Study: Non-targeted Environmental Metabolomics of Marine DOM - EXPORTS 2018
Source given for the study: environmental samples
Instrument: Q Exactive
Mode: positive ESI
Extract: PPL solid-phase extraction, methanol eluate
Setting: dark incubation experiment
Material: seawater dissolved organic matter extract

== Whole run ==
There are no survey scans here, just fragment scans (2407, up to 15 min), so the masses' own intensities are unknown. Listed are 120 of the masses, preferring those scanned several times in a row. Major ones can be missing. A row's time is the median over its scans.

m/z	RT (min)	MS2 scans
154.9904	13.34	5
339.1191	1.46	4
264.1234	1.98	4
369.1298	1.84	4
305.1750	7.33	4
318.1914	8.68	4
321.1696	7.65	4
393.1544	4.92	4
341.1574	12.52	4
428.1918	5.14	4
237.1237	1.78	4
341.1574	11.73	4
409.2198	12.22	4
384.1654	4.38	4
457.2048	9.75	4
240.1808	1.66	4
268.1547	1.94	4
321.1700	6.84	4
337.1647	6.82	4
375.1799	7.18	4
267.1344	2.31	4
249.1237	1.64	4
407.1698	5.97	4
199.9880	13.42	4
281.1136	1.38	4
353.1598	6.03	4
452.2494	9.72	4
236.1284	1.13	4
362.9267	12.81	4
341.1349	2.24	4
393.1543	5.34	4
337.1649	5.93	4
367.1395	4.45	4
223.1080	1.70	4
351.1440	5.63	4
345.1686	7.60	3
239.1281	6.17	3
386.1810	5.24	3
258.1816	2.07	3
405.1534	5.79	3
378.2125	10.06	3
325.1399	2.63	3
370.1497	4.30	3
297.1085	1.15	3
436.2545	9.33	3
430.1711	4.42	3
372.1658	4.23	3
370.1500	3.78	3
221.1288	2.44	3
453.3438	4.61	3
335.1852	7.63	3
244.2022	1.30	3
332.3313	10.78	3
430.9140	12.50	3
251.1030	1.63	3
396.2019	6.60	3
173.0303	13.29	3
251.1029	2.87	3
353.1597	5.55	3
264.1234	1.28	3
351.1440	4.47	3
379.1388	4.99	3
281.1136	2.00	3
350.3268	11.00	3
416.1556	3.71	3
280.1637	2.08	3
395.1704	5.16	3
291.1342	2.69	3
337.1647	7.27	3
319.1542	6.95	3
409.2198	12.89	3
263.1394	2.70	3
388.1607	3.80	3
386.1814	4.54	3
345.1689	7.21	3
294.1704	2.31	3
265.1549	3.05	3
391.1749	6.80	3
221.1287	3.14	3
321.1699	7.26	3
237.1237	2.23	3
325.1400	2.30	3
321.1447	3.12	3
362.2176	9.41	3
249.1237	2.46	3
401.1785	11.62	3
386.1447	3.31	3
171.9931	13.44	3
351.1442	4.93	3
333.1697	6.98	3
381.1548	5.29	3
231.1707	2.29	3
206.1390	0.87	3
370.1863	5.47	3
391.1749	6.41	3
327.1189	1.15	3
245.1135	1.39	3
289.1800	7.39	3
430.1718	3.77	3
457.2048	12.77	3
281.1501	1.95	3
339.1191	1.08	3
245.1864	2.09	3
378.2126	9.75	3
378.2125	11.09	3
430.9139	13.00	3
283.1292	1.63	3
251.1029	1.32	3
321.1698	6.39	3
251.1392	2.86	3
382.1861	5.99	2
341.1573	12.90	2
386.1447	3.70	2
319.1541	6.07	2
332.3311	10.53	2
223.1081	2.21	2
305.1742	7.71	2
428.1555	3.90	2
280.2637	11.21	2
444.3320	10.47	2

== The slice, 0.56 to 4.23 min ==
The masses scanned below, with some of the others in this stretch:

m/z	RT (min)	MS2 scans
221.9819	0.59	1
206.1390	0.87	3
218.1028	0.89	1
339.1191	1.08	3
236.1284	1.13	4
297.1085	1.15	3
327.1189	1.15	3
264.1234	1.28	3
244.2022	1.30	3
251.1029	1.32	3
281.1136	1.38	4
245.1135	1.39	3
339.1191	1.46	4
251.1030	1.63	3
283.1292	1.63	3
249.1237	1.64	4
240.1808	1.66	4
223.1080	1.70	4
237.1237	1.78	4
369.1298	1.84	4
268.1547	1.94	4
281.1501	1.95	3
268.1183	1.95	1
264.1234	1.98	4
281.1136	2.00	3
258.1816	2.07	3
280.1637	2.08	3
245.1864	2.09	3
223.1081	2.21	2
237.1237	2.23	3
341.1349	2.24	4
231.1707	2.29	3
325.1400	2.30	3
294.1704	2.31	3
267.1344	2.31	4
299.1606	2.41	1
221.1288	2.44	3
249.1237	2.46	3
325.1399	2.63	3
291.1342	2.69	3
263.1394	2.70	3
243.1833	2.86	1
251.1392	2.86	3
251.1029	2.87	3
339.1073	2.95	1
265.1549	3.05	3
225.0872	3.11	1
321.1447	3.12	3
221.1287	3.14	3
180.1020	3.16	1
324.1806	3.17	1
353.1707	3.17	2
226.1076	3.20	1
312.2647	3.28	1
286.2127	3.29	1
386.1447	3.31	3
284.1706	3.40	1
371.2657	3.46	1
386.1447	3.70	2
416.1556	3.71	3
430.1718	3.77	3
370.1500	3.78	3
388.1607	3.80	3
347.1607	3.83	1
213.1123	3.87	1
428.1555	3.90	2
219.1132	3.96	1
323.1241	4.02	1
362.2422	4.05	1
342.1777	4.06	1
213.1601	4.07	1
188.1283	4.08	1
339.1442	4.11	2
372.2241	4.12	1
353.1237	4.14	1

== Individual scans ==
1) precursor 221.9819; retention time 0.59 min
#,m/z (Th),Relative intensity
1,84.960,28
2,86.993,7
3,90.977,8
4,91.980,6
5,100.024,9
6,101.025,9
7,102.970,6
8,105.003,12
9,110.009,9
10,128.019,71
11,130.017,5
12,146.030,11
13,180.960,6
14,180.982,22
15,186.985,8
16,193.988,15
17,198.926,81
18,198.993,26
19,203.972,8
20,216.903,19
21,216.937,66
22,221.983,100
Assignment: Neutral losses: H2O to 203.972, CO to 193.988. Formula: undetermined. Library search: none.

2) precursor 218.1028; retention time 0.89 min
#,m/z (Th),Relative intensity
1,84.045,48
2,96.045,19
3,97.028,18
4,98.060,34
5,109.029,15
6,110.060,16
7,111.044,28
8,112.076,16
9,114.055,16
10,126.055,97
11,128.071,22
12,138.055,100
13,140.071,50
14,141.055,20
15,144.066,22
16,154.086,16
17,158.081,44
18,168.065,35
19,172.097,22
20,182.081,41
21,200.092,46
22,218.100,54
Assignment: Neutral losses: H2O to 200.092, 2 H2O to 182.081, CH2O2 to 172.097, C2H4O2 to 158.081. Low-mass fragments fit 172.097 C8H14NO3+, 158.081 C7H12NO3+, 154.086 C8H12NO2+, 144.066 C6H10NO3+, 141.055 C7H9O3+, 140.071 C7H10NO2+, 128.071 C6H10NO2+, 126.055 C6H8NO2+, 114.055 C5H8NO2+, 112.076 C6H10NO+, 111.044 C6H7O2+, 110.060 C6H8NO+, 98.060 C5H8NO+, 97.028 C5H5O2+, 96.045 C5H6NO+, 84.045 C4H6NO+. Possible markers: 84.045 (glutamate or glutamine fragment). Formula: undetermined. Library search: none.

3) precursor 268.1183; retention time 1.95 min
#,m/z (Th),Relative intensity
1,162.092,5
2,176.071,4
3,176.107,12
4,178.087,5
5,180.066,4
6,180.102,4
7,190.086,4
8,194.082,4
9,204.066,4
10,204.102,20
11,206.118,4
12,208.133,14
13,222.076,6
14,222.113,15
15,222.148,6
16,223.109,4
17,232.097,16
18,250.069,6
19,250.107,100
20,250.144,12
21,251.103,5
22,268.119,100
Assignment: Likely formula C13H17NO5 ([M+H]+, ion C13H18NO5+).
Fragment ions: 268.119: C13H18NO5+ (precursor); 250.107: C13H16NO4+ (loss of H2O); 232.097: C13H14NO3+ (loss of 2 H2O); 222.113: C12H16NO3+ (loss of CH2O2); 222.076: C11H12NO4+ (loss of C2H6O); 206.118: C12H16NO2+ (loss of CH2O3); 204.102: C12H14NO2+ (loss of CH2O2 + H2O); 204.066: C11H10NO3+; 190.086: C11H12NO2+ (loss of C2H6O3); 180.102: C10H14NO2+ (loss of C3H4O3); 180.066: C9H10NO3+ (loss of C4H8O2); 178.087: C10H12NO2+ (loss of C3H6O3); 176.107: C11H14NO+ (loss of C2H4O4); 176.071: C10H10NO2+ (loss of C3H8O3); 162.092: C10H12NO+

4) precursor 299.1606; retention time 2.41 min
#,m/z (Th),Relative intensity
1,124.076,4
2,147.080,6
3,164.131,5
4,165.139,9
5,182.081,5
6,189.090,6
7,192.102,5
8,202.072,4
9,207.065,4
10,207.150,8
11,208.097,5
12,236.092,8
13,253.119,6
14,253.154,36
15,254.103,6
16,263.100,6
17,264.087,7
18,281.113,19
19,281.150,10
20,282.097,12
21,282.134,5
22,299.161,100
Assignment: The ion is C14H23N2O5+.
Fragment ions: 299.161: C14H23N2O5+ (precursor); 282.134: C14H20NO5+ (loss of NH3); 281.150: C14H21N2O4+ (loss of H2O); 254.103: C12H16NO5+ (loss of C2H7N); 253.154: C13H21N2O3+ (loss of CH2O2); 253.119: C12H17N2O4+ (loss of C2H6O); 236.092: C12H14NO4+; 208.097: C11H14NO3+ (loss of C3H9NO2); 207.150: C12H19N2O+ (loss of C2H4O4); 207.065: C11H11O4+; 192.102: C11H14NO2+; 189.090: C12H13O2+; 182.081: C9H12NO3+; 165.139: C10H17N2+; 164.131: C10H16N2+•; 147.080: C10H11O+; 124.076: C7H10NO+

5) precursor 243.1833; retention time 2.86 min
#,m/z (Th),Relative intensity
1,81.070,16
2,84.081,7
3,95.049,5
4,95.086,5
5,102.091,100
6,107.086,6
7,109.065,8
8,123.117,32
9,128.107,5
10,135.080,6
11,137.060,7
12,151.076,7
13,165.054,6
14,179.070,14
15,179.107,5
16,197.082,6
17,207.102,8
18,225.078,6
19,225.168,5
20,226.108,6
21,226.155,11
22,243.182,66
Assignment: Low-mass fragments fit 123.117 C9H15+, 107.086 C8H11+, 102.091 C5H12NO+, 84.081 C5H10N+, 81.070 C6H9+. Formula: undetermined. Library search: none.

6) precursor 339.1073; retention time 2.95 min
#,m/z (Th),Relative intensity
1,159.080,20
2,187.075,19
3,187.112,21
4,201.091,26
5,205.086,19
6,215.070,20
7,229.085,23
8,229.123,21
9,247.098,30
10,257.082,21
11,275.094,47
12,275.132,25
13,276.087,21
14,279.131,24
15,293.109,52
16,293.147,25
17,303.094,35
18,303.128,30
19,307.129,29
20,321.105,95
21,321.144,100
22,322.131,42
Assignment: Low-mass fragments fit 159.080 C11H11O+. Formula: undetermined. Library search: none.

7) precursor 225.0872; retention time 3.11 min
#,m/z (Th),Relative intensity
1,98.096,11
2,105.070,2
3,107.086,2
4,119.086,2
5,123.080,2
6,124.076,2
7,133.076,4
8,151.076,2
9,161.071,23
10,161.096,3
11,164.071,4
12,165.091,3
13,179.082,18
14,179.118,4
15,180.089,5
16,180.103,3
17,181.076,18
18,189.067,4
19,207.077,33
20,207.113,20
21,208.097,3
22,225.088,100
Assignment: Likely formula C10H12N2O4 ([M+H]+, ion C10H13N2O4+).
Fragment ions: 225.088: C10H13N2O4+ (precursor); 207.077: C10H11N2O3+ (loss of H2O); 189.067: C10H9N2O2+ (loss of 2 H2O); 180.089: C9H12N2O2+•; 179.082: C9H11N2O2+ (loss of CH2O2); 164.071: C9H10NO2+ (loss of CH3NO2); 161.071: C9H9N2O+ (loss of CH2O2 + H2O); 151.076: C9H11O2+ (loss of CH2N2O2); 133.076: C8H9N2+ (loss of C2H4O4); 124.076: C7H10NO+; 119.086: C9H11+; 107.086: C8H11+; 105.070: C8H9+

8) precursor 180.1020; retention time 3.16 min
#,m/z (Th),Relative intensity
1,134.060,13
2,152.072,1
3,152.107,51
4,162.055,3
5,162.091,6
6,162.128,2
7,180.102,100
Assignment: The ion is C10H14NO2+.
Fragment ions: 180.102: C10H14NO2+ (precursor); 162.091: C10H12NO+ (loss of H2O); 152.107: C9H14NO+ (loss of CO); 134.060: C8H8NO+ (loss of C2H6O)

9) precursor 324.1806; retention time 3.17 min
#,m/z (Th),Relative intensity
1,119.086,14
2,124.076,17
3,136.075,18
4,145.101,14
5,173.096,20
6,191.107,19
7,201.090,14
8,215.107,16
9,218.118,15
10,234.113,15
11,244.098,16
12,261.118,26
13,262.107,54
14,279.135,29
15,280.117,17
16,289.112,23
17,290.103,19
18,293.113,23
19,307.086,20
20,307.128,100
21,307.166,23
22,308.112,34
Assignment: Tentative composition C17H26NO5+. Another ion of the same compound would help confirm this. Much of the strong signal is not assigned to this ion.

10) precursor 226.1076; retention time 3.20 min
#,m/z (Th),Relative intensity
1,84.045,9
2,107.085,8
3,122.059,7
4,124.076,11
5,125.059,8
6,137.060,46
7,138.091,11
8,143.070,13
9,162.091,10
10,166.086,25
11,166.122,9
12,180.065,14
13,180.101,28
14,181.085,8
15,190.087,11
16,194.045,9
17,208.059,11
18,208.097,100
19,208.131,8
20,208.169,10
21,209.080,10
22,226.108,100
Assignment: Likely formula C11H15NO4 ([M+H]+, ion C11H16NO4+).
Fragment ions: 226.108: C11H16NO4+ (precursor); 208.097: C11H14NO3+ (loss of H2O); 190.087: C11H12NO2+ (loss of 2 H2O); 180.065: C9H10NO3+ (loss of C2H6O); 166.086: C9H12NO2+ (loss of C2H4O2); 162.091: C10H12NO+ (loss of CH2O2 + H2O); 143.070: C7H11O3+ (loss of C4H5NO); 138.091: C8H12NO+ (loss of C3H4O3); 137.060: C8H9O2+ (loss of C3H7NO2); 125.059: C7H9O2+; 124.076: C7H10NO+; 107.085: C8H11+; 84.045: C4H6NO+

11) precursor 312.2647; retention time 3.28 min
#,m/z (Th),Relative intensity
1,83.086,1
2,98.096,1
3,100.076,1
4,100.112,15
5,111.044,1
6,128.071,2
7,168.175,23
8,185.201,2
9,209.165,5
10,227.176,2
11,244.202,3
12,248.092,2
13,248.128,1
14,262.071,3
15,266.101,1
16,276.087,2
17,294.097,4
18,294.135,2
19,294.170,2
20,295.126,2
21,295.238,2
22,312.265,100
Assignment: The ion is C17H34N3O2+.
Fragment ions: 312.265: C17H34N3O2+ (precursor); 295.238: C17H31N2O2+ (loss of NH3); 244.202: C12H26N3O2+ (loss of C5H8); 227.176: C12H23N2O2+ (loss of C5H11N); 209.165: C12H21N2O+; 185.201: C11H25N2+; 168.175: C11H22N+; 128.071: C6H10NO2+; 111.044: C6H7O2+; 100.112: C6H14N+; 100.076: C5H10NO+; 98.096: C6H12N+; 83.086: C6H11+

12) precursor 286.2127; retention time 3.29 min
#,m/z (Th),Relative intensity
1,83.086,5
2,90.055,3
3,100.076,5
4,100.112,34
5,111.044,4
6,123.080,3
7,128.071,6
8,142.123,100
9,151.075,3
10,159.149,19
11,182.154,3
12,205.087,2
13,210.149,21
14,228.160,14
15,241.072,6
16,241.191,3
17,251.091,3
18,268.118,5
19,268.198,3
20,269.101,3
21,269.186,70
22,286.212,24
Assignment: Likely formula C14H27N3O3 ([M+H]+, ion C14H28N3O3+).
Fragment ions: 286.212: C14H28N3O3+ (precursor); 269.186: C14H25N2O3+ (loss of NH3); 228.160: C12H22NO3+ (loss of C2H6N2); 210.149: C12H20NO2+ (loss of C2H8N2O); 159.149: C8H19N2O+; 142.123: C8H16NO+; 128.071: C6H10NO2+; 100.112: C6H14N+; 100.076: C5H10NO+; 83.086: C6H11+
Ranked candidates for C14H27N3O3 [M+H]+: CC(=O)NCCCCCCNC(=O)CCCCC(N)=O (in silico) (0.19); something else (0.81)

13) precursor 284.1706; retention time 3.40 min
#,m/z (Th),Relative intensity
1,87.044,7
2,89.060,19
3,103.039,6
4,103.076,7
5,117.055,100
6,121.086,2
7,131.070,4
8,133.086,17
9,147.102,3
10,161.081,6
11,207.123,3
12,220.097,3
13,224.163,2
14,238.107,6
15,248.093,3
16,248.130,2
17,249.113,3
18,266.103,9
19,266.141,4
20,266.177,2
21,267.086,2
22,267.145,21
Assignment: Likely formula C11H22O7 ([M+NH4]+, ion C11H26NO7+).
Fragment ions: 133.086: C6H13O3+; 131.070: C6H11O3+; 117.055: C5H9O3+; 103.076: C5H11O2+; 103.039: C4H7O3+; 89.060: C4H9O2+; 87.044: C4H7O2+

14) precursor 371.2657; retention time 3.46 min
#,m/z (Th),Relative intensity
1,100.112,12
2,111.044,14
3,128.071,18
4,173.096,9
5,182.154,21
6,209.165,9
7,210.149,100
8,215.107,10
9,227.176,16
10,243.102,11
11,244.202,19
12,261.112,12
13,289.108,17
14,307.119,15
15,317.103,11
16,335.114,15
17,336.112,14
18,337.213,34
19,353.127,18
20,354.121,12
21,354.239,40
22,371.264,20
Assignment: Likely formula C18H34N4O4 ([M+H]+, ion C18H35N4O4+).
Fragment ions: 371.264: C18H35N4O4+ (precursor); 354.239: C18H32N3O4+ (loss of NH3); 244.202: C12H26N3O2+; 227.176: C12H23N2O2+; 210.149: C12H20NO2+; 209.165: C12H21N2O+; 182.154: C11H20NO+; 173.096: C12H13O+; 128.071: C6H10NO2+; 111.044: C6H7O2+; 100.112: C6H14N+
Ranked candidates for C18H34N4O4 [M+H]+: N'-[6-[(6-amino-6-oxohexanoyl)amino]hexyl]hexanediamide, NC(=O)CCCCC(=O)NCCCCCCNC(=O)CCCCC(N)=O (0.44); something else (0.56)

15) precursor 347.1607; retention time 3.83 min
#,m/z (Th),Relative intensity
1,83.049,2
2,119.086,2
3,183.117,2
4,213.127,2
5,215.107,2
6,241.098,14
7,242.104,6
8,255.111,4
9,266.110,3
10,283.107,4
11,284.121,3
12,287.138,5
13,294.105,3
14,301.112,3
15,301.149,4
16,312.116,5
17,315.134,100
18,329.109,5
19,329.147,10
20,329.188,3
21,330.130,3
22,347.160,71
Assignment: Likely formula C18H22N2O5 ([M+H]+, ion C18H23N2O5+).
Fragment ions: 347.160: C18H23N2O5+ (precursor); 315.134: C17H19N2O4+ (loss of CH4O); 241.098: C14H13N2O2+

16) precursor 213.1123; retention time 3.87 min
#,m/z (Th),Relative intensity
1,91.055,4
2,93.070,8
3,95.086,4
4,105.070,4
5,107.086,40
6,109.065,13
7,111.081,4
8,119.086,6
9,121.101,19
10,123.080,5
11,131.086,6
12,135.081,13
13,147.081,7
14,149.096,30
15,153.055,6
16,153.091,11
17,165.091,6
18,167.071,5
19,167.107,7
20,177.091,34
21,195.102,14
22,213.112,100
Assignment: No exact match. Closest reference: 7,8-dihydroxy-3,5,7-trimethyl-8,8a-dihydro-1H-isochromen-6(7H)-one, CC1=CC2=C(C)C(=O)C(C)(O)C(O)C2CO1 ([M+H]+ 225.1121), shifted by -12.0000 (-C). (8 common, 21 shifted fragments) Formula C11H16O4, [M+H]+. The formula is firmer than the structure.
Fragment ions: 213.112: C11H17O4+ (precursor); 195.102: C11H15O3+ (loss of H2O); 177.091: C11H13O2+ (loss of 2 H2O); 167.107: C10H15O2+ (loss of CH2O2); 165.091: C10H13O2+ (loss of CH4O2); 153.091: C9H13O2+ (loss of C2H4O2); 149.096: C10H13O+ (loss of CH2O2 + H2O); 147.081: C10H11O+; 135.081: C9H11O+ (loss of C2H6O3); 131.086: C10H11+; 121.101: C9H13+ (loss of C2H4O4); 119.086: C9H11+ (loss of C2H6O4); 111.081: C7H11O+; 109.065: C7H9O+; 107.086: C8H11+; 105.070: C8H9+; 95.086: C7H11+; 93.070: C7H9+; 91.055: C7H7+

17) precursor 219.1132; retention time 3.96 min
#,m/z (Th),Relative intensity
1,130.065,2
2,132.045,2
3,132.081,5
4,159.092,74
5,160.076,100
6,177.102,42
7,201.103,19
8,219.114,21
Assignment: Likely formula C12H14N2O2 ([M+H]+, ion C12H15N2O2+). Class: Indoles and derivatives.
Fragment ions: 219.114: C12H15N2O2+ (precursor); 201.103: C12H13N2O+ (loss of H2O); 177.102: C10H13N2O+ (loss of C2H2O); 160.076: C10H10NO+ (loss of C2H5NO); 159.092: C10H11N2+ (loss of C2H4O2); 132.081: C9H10N+ (loss of C3H5NO2)
Ranked candidates for C12H14N2O2 [M+H]+: N-Acetylserotonin, CC(=O)NCCc1c[nH]c2ccc(O)cc12 (0.11); 3a-acetoxyl-1,2,3,3a,8,8a-hexahydropyrrolo-[2,3-b]indol, CC(=O)OC12CCNC1Nc1ccccc12 (0.03); something else (0.86)

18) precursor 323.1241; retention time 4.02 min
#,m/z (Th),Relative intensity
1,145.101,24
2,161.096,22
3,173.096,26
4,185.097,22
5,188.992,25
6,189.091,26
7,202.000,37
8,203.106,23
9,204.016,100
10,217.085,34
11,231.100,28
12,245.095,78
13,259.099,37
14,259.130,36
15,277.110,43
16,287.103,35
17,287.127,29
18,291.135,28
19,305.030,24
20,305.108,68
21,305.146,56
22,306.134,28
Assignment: Neutral losses: 2 H2O to 287.103. Low-mass fragments fit 145.101 C11H13+. Formula: undetermined. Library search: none.

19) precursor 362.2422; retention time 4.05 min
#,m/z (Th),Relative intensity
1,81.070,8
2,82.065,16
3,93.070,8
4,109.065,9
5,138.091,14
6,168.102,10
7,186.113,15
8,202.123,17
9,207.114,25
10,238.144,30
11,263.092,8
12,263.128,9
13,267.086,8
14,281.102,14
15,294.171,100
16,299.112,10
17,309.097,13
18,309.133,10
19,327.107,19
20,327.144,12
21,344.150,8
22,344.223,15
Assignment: Low-mass fragments fit 168.102 C9H14NO2+, 138.091 C8H12NO+, 109.065 C7H9O+, 93.070 C7H9+, 82.065 C5H8N+, 81.070 C6H9+. Formula: undetermined. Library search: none.

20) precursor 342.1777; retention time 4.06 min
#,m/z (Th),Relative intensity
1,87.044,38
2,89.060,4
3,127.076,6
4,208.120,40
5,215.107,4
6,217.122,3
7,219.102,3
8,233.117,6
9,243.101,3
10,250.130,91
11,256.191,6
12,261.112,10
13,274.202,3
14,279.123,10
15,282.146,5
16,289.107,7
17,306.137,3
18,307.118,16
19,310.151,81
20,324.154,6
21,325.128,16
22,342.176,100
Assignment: Neutral losses: CH4O to 310.151. Low-mass fragments fit 127.076 C7H11O2+, 87.044 C4H7O2+. Formula: undetermined. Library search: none.

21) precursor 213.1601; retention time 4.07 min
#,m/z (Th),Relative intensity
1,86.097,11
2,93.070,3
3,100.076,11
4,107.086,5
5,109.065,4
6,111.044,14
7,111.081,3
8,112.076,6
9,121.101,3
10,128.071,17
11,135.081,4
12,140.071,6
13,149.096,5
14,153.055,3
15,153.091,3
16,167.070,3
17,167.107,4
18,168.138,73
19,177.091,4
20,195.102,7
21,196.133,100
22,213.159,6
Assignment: The ion is C11H21N2O2+.
Fragment ions: 213.159: C11H21N2O2+ (precursor); 196.133: C11H18NO2+ (loss of NH3); 168.138: C10H18NO+ (loss of CH3NO); 149.096: C10H13O+; 140.071: C7H10NO2+ (loss of C4H11N); 128.071: C6H10NO2+ (loss of C5H11N); 112.076: C6H10NO+; 111.044: C6H7O2+; 109.065: C7H9O+; 107.086: C8H11+; 100.076: C5H10NO+; 86.097: C5H12N+

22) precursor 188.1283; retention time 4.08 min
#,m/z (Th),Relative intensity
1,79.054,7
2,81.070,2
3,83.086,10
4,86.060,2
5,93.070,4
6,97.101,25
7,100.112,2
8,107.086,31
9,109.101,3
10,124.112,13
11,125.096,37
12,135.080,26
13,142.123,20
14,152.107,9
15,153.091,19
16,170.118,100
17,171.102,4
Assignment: Tentatively 9-amino-9-oxononanoic acid, NC(=O)CCCCCCCC(=O)O (C9H17NO3, [M+H]+).
Fragment ions: 170.118: C9H16NO2+ (loss of H2O); 153.091: C9H13O2+ (loss of H2O + NH3); 152.107: C9H14NO+ (loss of 2 H2O); 142.123: C8H16NO+ (loss of CH2O2); 135.080: C9H11O+ (loss of 2 H2O + NH3); 125.096: C8H13O+ (loss of CH5NO2); 124.112: C8H14N+ (loss of CH2O2 + H2O); 107.086: C8H11+; 97.101: C7H13+ (loss of C2H5NO3); 93.070: C7H9+; 83.086: C6H11+; 79.054: C6H7+
Ranked candidates for C9H17NO3 [M+H]+: 9-amino-9-oxononanoic acid, NC(=O)CCCCCCCC(=O)O (0.53); 8-amino-7-oxononanoic acid, CC(N)C(=O)CCCCCC(=O)O (0.07); 8-amino-2-methyl-8-oxooctanoic acid, CC(CCCCCC(N)=O)C(=O)O (0.05); something else (0.35)

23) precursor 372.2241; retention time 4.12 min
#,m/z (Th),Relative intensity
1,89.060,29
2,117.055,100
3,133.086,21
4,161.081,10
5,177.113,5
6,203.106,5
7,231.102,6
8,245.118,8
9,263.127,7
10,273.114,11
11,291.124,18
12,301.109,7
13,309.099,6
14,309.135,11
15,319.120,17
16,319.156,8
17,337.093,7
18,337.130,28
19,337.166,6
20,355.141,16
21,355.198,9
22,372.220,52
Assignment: Low-mass fragments fit 161.081 C7H13O4+, 133.086 C6H13O3+, 117.055 C5H9O3+, 89.060 C4H9O2+. Possible markers: 133.086 (polyethylene glycol unit), 89.060 (polyethylene glycol unit). Formula: undetermined. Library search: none.

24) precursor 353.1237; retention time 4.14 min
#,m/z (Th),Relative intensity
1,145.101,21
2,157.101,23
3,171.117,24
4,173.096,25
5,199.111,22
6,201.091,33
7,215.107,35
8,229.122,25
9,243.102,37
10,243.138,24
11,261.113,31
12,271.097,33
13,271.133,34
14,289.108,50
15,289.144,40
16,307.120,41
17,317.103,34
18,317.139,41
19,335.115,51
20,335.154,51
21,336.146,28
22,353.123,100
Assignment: Likely formula C17H20O8 ([M+H]+, ion C17H21O8+).
Fragment ions: 353.123: C17H21O8+ (precursor); 317.103: C17H17O6+ (loss of 2 H2O); 289.108: C16H17O5+ (loss of CH2O2 + H2O); 271.097: C16H15O4+; 261.113: C15H17O4+ (loss of C2H4O4); 243.102: C15H15O3+; 229.122: C15H17O2+; 215.107: C14H15O2+; 201.091: C13H13O2+; 199.111: C14H15O+; 173.096: C12H13O+; 171.117: C13H15+; 157.101: C12H13+; 145.101: C11H13+

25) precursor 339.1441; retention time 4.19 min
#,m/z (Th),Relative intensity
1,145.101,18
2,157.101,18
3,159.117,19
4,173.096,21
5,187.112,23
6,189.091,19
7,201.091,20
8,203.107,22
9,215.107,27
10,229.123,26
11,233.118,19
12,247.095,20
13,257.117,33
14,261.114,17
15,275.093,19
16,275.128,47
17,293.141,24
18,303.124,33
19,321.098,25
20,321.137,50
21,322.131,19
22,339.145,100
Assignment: Likely formula C17H22O7 ([M+H]+, ion C17H23O7+).
Fragment ions: 339.145: C17H23O7+ (precursor); 275.128: C16H19O4+ (loss of CH2O2 + H2O); 257.117: C16H17O3+; 233.118: C14H17O3+; 229.123: C15H17O2+; 215.107: C14H15O2+; 203.107: C13H15O2+; 201.091: C13H13O2+; 189.091: C12H13O2+; 187.112: C13H15O+; 173.096: C12H13O+; 159.117: C12H15+; 157.101: C12H13+; 145.101: C11H13+

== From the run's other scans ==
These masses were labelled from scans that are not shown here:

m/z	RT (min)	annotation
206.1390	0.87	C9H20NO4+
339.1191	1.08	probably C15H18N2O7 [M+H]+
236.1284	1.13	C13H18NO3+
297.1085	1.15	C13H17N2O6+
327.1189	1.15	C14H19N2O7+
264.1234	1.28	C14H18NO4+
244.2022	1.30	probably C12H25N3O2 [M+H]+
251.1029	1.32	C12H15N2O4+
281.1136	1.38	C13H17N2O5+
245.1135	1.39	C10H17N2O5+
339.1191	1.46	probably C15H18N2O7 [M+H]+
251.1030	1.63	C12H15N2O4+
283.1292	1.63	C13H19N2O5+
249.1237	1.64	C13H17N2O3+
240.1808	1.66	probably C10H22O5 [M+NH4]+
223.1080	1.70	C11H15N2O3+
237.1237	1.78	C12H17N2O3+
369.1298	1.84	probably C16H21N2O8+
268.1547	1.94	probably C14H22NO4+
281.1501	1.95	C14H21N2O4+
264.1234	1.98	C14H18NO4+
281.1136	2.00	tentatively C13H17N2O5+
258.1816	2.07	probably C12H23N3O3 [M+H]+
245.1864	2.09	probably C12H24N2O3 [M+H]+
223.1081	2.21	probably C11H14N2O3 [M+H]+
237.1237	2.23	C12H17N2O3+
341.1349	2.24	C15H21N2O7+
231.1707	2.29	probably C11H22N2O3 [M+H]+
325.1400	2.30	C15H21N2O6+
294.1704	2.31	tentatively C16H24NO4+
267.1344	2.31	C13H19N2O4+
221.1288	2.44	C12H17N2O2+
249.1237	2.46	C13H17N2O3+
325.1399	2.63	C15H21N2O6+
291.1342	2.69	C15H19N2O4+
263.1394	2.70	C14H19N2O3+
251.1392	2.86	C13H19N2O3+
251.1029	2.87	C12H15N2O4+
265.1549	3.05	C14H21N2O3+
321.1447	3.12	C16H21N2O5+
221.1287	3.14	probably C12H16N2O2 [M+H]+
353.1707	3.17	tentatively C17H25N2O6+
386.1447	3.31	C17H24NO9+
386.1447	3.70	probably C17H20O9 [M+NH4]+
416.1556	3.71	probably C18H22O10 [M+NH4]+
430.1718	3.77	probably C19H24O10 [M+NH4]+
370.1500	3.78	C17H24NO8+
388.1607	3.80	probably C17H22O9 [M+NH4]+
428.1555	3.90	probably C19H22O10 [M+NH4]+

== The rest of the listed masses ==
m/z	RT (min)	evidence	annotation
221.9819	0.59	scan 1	unlabelled
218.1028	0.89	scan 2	unlabelled
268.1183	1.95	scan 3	probably C13H17NO5 [M+H]+
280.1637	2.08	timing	probably [M+Na]+ of the molecule that gives 258.1816 (C12H23N3O3)
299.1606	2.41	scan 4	C14H23N2O5+
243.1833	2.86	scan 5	unlabelled
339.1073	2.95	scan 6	unlabelled
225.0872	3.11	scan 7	probably C10H12N2O4 [M+H]+
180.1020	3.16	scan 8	C10H14NO2+
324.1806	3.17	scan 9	tentatively C17H26NO5+ (the spectrum may be mixed)
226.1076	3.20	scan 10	probably C11H15NO4 [M+H]+
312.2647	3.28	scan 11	C17H34N3O2+
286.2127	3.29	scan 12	probably C14H27N3O3 [M+H]+
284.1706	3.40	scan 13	probably C11H22O7 [M+NH4]+
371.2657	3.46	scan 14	probably C18H34N4O4 [M+H]+
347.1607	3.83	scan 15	probably C18H22N2O5 [M+H]+
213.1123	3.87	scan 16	probably C11H16O4 [M+H]+
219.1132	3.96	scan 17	probably C12H14N2O2 [M+H]+
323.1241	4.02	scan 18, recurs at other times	unlabelled (perhaps background, or a peak's tail)
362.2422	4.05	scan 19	unlabelled
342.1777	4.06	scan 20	unlabelled
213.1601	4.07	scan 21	C11H21N2O2+
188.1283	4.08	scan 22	tentatively 9-amino-9-oxononanoic acid, C9H17NO3 [M+H]+
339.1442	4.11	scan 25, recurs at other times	probably C17H22O7 [M+H]+ (perhaps background, or a peak's tail)
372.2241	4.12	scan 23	unlabelled
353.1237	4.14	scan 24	probably C17H20O8 [M+H]+

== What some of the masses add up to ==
- At 2.07 min, 2 masses probably come from one molecule, C12H23N3O3: 258.1816 [M+H]+ and 280.1637 [M+Na]+.